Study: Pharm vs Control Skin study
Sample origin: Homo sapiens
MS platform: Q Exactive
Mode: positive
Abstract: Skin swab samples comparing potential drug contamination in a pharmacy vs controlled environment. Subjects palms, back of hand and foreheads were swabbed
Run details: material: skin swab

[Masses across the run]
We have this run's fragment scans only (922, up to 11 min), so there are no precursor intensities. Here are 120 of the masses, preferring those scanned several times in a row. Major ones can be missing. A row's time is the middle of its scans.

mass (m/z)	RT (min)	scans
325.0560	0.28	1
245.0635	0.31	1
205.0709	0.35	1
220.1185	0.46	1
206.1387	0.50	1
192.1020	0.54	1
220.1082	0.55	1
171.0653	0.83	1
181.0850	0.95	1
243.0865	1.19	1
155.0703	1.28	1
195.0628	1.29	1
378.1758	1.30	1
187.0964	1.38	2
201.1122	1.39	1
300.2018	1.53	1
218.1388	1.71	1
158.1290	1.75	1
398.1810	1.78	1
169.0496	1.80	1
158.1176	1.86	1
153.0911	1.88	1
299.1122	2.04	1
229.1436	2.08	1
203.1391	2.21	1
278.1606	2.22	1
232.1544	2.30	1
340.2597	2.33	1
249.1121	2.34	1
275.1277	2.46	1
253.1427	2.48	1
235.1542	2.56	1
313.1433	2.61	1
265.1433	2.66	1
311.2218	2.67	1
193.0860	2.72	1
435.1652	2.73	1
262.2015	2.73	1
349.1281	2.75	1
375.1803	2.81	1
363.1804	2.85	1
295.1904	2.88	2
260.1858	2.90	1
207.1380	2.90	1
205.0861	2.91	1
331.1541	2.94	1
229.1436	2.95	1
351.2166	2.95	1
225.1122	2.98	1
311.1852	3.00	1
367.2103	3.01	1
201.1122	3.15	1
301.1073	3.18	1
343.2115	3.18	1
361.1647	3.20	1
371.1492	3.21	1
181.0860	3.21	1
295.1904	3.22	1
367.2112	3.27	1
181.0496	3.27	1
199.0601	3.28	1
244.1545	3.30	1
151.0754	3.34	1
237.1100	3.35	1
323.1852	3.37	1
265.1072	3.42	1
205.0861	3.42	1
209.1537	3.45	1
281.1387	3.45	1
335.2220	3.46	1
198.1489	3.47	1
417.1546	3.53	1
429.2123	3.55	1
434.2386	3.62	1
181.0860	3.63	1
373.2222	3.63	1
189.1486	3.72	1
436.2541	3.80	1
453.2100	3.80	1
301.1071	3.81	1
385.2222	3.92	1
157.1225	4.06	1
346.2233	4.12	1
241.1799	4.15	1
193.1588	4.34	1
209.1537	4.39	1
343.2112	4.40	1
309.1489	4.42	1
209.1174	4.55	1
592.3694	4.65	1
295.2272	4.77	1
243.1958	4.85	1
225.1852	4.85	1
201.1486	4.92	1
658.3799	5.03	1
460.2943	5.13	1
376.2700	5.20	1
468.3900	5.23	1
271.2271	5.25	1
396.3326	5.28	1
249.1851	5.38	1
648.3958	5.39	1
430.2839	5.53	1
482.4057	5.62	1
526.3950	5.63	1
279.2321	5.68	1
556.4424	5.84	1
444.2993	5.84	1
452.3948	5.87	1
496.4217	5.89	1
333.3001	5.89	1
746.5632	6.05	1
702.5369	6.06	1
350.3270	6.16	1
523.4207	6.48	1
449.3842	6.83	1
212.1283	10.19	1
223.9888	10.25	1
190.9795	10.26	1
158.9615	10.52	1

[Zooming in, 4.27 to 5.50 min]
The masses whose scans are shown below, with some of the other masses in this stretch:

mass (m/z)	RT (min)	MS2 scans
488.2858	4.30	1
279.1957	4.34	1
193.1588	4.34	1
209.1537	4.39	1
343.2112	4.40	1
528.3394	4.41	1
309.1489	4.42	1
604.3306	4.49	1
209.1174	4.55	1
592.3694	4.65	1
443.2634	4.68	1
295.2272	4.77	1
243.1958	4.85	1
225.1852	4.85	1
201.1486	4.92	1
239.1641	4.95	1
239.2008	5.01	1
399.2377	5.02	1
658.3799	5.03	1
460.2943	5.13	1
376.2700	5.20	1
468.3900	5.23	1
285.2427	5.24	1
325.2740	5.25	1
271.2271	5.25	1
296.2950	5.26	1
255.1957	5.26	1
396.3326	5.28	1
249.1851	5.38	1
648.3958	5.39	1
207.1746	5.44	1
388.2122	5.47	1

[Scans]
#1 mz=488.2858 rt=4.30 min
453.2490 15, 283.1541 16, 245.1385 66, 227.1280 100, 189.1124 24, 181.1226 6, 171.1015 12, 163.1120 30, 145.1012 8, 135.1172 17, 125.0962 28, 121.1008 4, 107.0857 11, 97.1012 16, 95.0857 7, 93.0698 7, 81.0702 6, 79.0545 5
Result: Composition C24H42NO9+; not identified further. This ion alone may not settle the call.
Annotated peaks: 453.2490 = C24H37O8+ (loss of H2O + NH3) | 283.1541 = C15H23O5+ | 245.1385 = C12H21O5+ | 227.1280 = C12H19O4+ | 189.1124 = C9H17O4+ | 181.1226 = C11H17O2+ | 171.1015 = C9H15O3+ | 163.1120 = C11H15O+ | 145.1012 = C11H13+ | 135.1172 = C10H15+ | 125.0962 = C8H13O+ | 121.1008 = C9H13+ | 107.0857 = C8H11+ | 97.1012 = C7H13+ | 95.0857 = C7H11+ | 93.0698 = C7H9+ | 81.0702 = C6H9+ | 79.0545 = C6H7+

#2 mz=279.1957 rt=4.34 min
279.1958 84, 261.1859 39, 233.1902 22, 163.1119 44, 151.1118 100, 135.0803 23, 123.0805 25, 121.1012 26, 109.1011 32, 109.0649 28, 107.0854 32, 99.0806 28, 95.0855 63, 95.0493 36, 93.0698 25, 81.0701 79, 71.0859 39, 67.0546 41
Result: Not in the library, but it fragments like FA 18:3;O offset by -16.0313 = -CH4. 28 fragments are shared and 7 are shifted. So [M+H]+ of C17H26O3. The scaffold is a hypothesis.
Annotated peaks: 279.1958 = precursor | 261.1859 = C17H25O2+ (loss of H2O) | 233.1902 = C16H25O+ (loss of CH2O2) | 163.1119 = C11H15O+ (loss of C6H12O2) | 151.1118 = C10H15O+ (loss of C7H12O2) | 135.0803 = C9H11O+ (loss of C8H16O2) | 121.1012 = C9H13+ (loss of C8H14O3) | 109.1011 = C8H13+ (loss of C9H14O3) | 109.0649 = C7H9O+ (loss of C10H18O2) | 107.0854 = C8H11+ (loss of C9H16O3) | 99.0806 = C6H11O+ (loss of C11H16O2) | 95.0855 = C7H11+ (loss of C10H16O3) | 95.0493 = C6H7O+ (loss of C11H20O2) | 93.0698 = C7H9+ (loss of C10H18O3) | 81.0701 = C6H9+ (loss of C11H18O3) | 71.0859 = C5H11+ | 67.0546 = C5H7+

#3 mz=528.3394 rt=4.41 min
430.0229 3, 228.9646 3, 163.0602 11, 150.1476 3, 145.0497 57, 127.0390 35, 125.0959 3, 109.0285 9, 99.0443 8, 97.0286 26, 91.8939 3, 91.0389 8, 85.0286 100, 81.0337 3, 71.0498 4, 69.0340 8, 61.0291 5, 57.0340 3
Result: C24H50NO11+; most likely C24H46O11 as [M+NH4]+. No structure assigned. Likely class: Fatty Acyls.
Annotated peaks: 163.0602 = C6H11O5+ | 145.0497 = C6H9O4+ | 127.0390 = C6H7O3+ | 109.0285 = C6H5O2+ | 99.0443 = C5H7O2+ | 97.0286 = C5H5O2+ | 91.0389 = C3H7O3+ | 85.0286 = C4H5O2+ | 69.0340 = C4H5O+ | 61.0291 = C2H5O2+

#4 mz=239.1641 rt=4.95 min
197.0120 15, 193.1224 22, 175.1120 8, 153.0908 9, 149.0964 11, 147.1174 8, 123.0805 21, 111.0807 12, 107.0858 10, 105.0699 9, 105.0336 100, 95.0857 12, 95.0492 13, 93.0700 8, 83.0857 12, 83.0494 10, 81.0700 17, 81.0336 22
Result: Composition C14H23O3+; not identified further.
Annotated peaks: 193.1224 = C12H17O2+ (loss of C2H6O) | 175.1120 = C12H15O+ | 153.0908 = C9H13O2+ (loss of C5H10O) | 149.0964 = C10H13O+ (loss of C4H10O2) | 147.1174 = C11H15+ (loss of C3H8O3) | 111.0807 = C7H11O+ (loss of C7H12O2) | 107.0858 = C8H11+ (loss of C6H12O3) | 105.0699 = C8H9+ (loss of C6H14O3) | 105.0336 = C7H5O+ | 95.0857 = C7H11+ (loss of C7H12O3) | 95.0492 = C6H7O+ (loss of C8H16O2) | 93.0700 = C7H9+ (loss of C7H14O3) | 83.0857 = C6H11+ (loss of C8H12O3) | 83.0494 = C5H7O+ (loss of C9H16O2) | 81.0700 = C6H9+ (loss of C8H14O3) | 81.0336 = C5H5O+ (loss of C9H18O2)

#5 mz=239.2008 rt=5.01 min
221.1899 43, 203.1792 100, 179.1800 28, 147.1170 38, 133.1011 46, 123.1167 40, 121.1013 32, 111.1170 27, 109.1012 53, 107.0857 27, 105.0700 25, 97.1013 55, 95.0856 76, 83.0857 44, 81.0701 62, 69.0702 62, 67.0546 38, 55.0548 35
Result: Composition C15H27O2+; not identified further.
Annotated peaks: 221.1899 = C15H25O+ (loss of H2O) | 203.1792 = C15H23+ (loss of 2 H2O) | 179.1800 = C13H23+ (loss of C2H4O2) | 123.1167 = C9H15+ (loss of C6H12O2) | 121.1013 = C9H13+ (loss of C6H14O2) | 111.1170 = C8H15+ (loss of C7H12O2) | 109.1012 = C8H13+ (loss of C7H14O2) | 107.0857 = C8H11+ (loss of C7H16O2) | 105.0700 = C8H9+ | 97.1013 = C7H13+ (loss of C8H14O2) | 95.0856 = C7H11+ (loss of C8H16O2) | 83.0857 = C6H11+ (loss of C9H16O2) | 81.0701 = C6H9+ (loss of C9H18O2) | 69.0702 = C5H9+ (loss of C10H18O2) | 67.0546 = C5H7+ (loss of C10H20O2) | 55.0548 = C4H7+ (loss of C11H20O2)

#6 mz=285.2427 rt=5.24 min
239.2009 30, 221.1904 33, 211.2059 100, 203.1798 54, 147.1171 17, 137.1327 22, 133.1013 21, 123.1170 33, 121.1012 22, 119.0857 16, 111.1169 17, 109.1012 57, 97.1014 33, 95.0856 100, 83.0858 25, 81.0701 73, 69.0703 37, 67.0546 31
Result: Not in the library, but it fragments like FA 18:2;O offset by -12.0000 = -C. (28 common, 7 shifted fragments) Ion C17H33O3+, neutral C17H32O3. The link is tentative.
Annotated peaks: 147.1171 = C11H15+ | 137.1327 = C10H17+ (loss of C7H16O3) | 133.1013 = C10H13+ | 123.1170 = C9H15+ (loss of C8H18O3) | 121.1012 = C9H13+ | 119.0857 = C9H11+ | 111.1169 = C8H15+ (loss of C9H18O3) | 109.1012 = C8H13+ (loss of C9H20O3) | 97.1014 = C7H13+ (loss of C10H20O3) | 95.0856 = C7H11+ (loss of C10H22O3) | 83.0858 = C6H11+ | 81.0701 = C6H9+ | 69.0703 = C5H9+ | 67.0546 = C5H7+

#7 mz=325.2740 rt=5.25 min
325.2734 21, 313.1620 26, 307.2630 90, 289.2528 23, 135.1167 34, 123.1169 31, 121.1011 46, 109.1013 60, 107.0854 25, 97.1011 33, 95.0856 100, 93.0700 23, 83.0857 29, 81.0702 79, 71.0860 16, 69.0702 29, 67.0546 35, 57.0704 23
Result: Composition C20H37O3+; not identified further.
Annotated peaks: 325.2734 = precursor | 307.2630 = C20H35O2+ (loss of H2O) | 289.2528 = C20H33O+ (loss of 2 H2O) | 135.1167 = C10H15+ (loss of C10H22O3) | 123.1169 = C9H15+ | 121.1011 = C9H13+ | 109.1013 = C8H13+ | 107.0854 = C8H11+ | 97.1011 = C7H13+ | 95.0856 = C7H11+ | 93.0700 = C7H9+ | 83.0857 = C6H11+ | 81.0702 = C6H9+ | 71.0860 = C5H11+ | 69.0702 = C5H9+ | 67.0546 = C5H7+ | 57.0704 = C4H9+

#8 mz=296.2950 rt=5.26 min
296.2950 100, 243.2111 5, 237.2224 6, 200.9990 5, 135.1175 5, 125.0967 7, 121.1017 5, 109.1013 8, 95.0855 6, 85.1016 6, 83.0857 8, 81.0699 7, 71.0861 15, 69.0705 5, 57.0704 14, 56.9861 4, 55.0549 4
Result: Composition C19H38NO+; not identified further.
Annotated peaks: 296.2950 = precursor | 237.2224 = C16H29O+ (loss of C3H9N) | 135.1175 = C10H15+ | 125.0967 = C8H13O+ (loss of C11H25N) | 121.1017 = C9H13+ | 109.1013 = C8H13+ (loss of C11H25NO) | 95.0855 = C7H11+ | 85.1016 = C6H13+ | 83.0857 = C6H11+ | 81.0699 = C6H9+ | 71.0861 = C5H11+ | 69.0705 = C5H9+ | 57.0704 = C4H9+ | 55.0549 = C4H7+

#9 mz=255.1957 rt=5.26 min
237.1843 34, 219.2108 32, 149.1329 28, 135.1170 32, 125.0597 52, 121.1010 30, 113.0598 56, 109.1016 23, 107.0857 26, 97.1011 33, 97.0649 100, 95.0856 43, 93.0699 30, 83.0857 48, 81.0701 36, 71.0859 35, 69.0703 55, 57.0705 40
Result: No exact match. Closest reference: FA 14:1 ([M+H]+ 227.2006), shifted by +27.9949 (+CO). 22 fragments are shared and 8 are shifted. Formula C15H26O3, [M+H]+. The link is tentative.
Annotated peaks: 237.1843 = C15H25O2+ (loss of H2O) | 149.1329 = C11H17+ (loss of C4H10O3) | 135.1170 = C10H15+ (loss of C5H12O3) | 125.0597 = C7H9O2+ (loss of C8H18O) | 121.1010 = C9H13+ (loss of C6H14O3) | 113.0598 = C6H9O2+ (loss of C9H18O) | 109.1016 = C8H13+ (loss of C7H14O3) | 107.0857 = C8H11+ (loss of C7H16O3) | 97.1011 = C7H13+ (loss of C8H14O3) | 97.0649 = C6H9O+ (loss of C9H18O2) | 95.0856 = C7H11+ (loss of C8H16O3) | 93.0699 = C7H9+ (loss of C8H18O3) | 83.0857 = C6H11+ (loss of C9H16O3) | 81.0701 = C6H9+ (loss of C9H18O3) | 71.0859 = C5H11+ (loss of C10H16O3) | 69.0703 = C5H9+ (loss of C10H18O3) | 57.0705 = C4H9+ (loss of C11H18O3)

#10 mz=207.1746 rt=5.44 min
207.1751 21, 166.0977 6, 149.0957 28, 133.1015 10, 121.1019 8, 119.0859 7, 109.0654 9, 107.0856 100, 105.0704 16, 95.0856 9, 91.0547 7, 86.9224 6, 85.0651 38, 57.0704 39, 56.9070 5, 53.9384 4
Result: Composition C14H23O+; not identified further.
Annotated peaks: 207.1751 = precursor | 149.0957 = C10H13O+ (loss of C4H10) | 133.1015 = C10H13+ (loss of C4H10O) | 121.1019 = C9H13+ (loss of C5H10O) | 119.0859 = C9H11+ (loss of C5H12O) | 109.0654 = C7H9O+ (loss of C7H14) | 107.0856 = C8H11+ (loss of C6H12O) | 105.0704 = C8H9+ (loss of C6H14O) | 95.0856 = C7H11+ (loss of C7H12O) | 91.0547 = C7H7+ (loss of C7H16O) | 85.0651 = C5H9O+ (loss of C9H14) | 57.0704 = C4H9+ (loss of C10H14O)

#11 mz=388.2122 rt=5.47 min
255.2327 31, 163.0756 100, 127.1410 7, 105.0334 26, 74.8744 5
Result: Composition C22H30NO5+; not identified further.
Annotated peaks: 163.0756 = C10H11O2+ | 105.0334 = C7H5O+

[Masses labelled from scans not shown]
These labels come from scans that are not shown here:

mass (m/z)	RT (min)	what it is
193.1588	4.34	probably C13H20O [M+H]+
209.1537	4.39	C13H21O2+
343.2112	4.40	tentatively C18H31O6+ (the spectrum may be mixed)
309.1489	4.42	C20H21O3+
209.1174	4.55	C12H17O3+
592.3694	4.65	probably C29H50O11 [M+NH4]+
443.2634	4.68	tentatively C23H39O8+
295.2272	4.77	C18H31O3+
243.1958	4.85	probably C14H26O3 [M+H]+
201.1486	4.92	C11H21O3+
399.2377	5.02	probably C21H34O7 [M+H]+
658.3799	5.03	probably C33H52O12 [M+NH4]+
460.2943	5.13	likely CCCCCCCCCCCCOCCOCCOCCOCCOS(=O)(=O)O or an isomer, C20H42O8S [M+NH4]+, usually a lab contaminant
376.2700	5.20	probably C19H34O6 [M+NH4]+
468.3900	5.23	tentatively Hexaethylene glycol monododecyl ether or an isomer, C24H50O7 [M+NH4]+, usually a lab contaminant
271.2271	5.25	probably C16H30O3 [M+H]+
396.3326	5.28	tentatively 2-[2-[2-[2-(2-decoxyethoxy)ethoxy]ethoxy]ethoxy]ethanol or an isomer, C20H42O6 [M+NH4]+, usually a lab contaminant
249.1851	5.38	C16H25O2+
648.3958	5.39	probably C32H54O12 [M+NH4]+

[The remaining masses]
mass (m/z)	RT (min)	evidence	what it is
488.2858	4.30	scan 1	probably C24H42NO9+
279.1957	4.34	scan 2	probably C17H26O3 [M+H]+
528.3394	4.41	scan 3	probably C24H46O11 [M+NH4]+
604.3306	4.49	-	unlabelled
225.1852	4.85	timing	probably [M+H-H2O]+ of the molecule that gives 243.1958 (C14H26O3)
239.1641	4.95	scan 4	C14H23O3+
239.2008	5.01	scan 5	C15H27O2+
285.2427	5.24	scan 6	C17H33O3+
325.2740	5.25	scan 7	C20H37O3+
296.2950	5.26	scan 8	C19H38NO+
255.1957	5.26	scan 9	probably C15H26O3 [M+H]+
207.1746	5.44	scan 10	C14H23O+
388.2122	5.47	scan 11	C22H30NO5+

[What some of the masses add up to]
- At 4.85 min, 2 masses probably come from one molecule, C14H26O3: 243.1958 [M+H]+ and 225.1852 [M+H-H2O]+.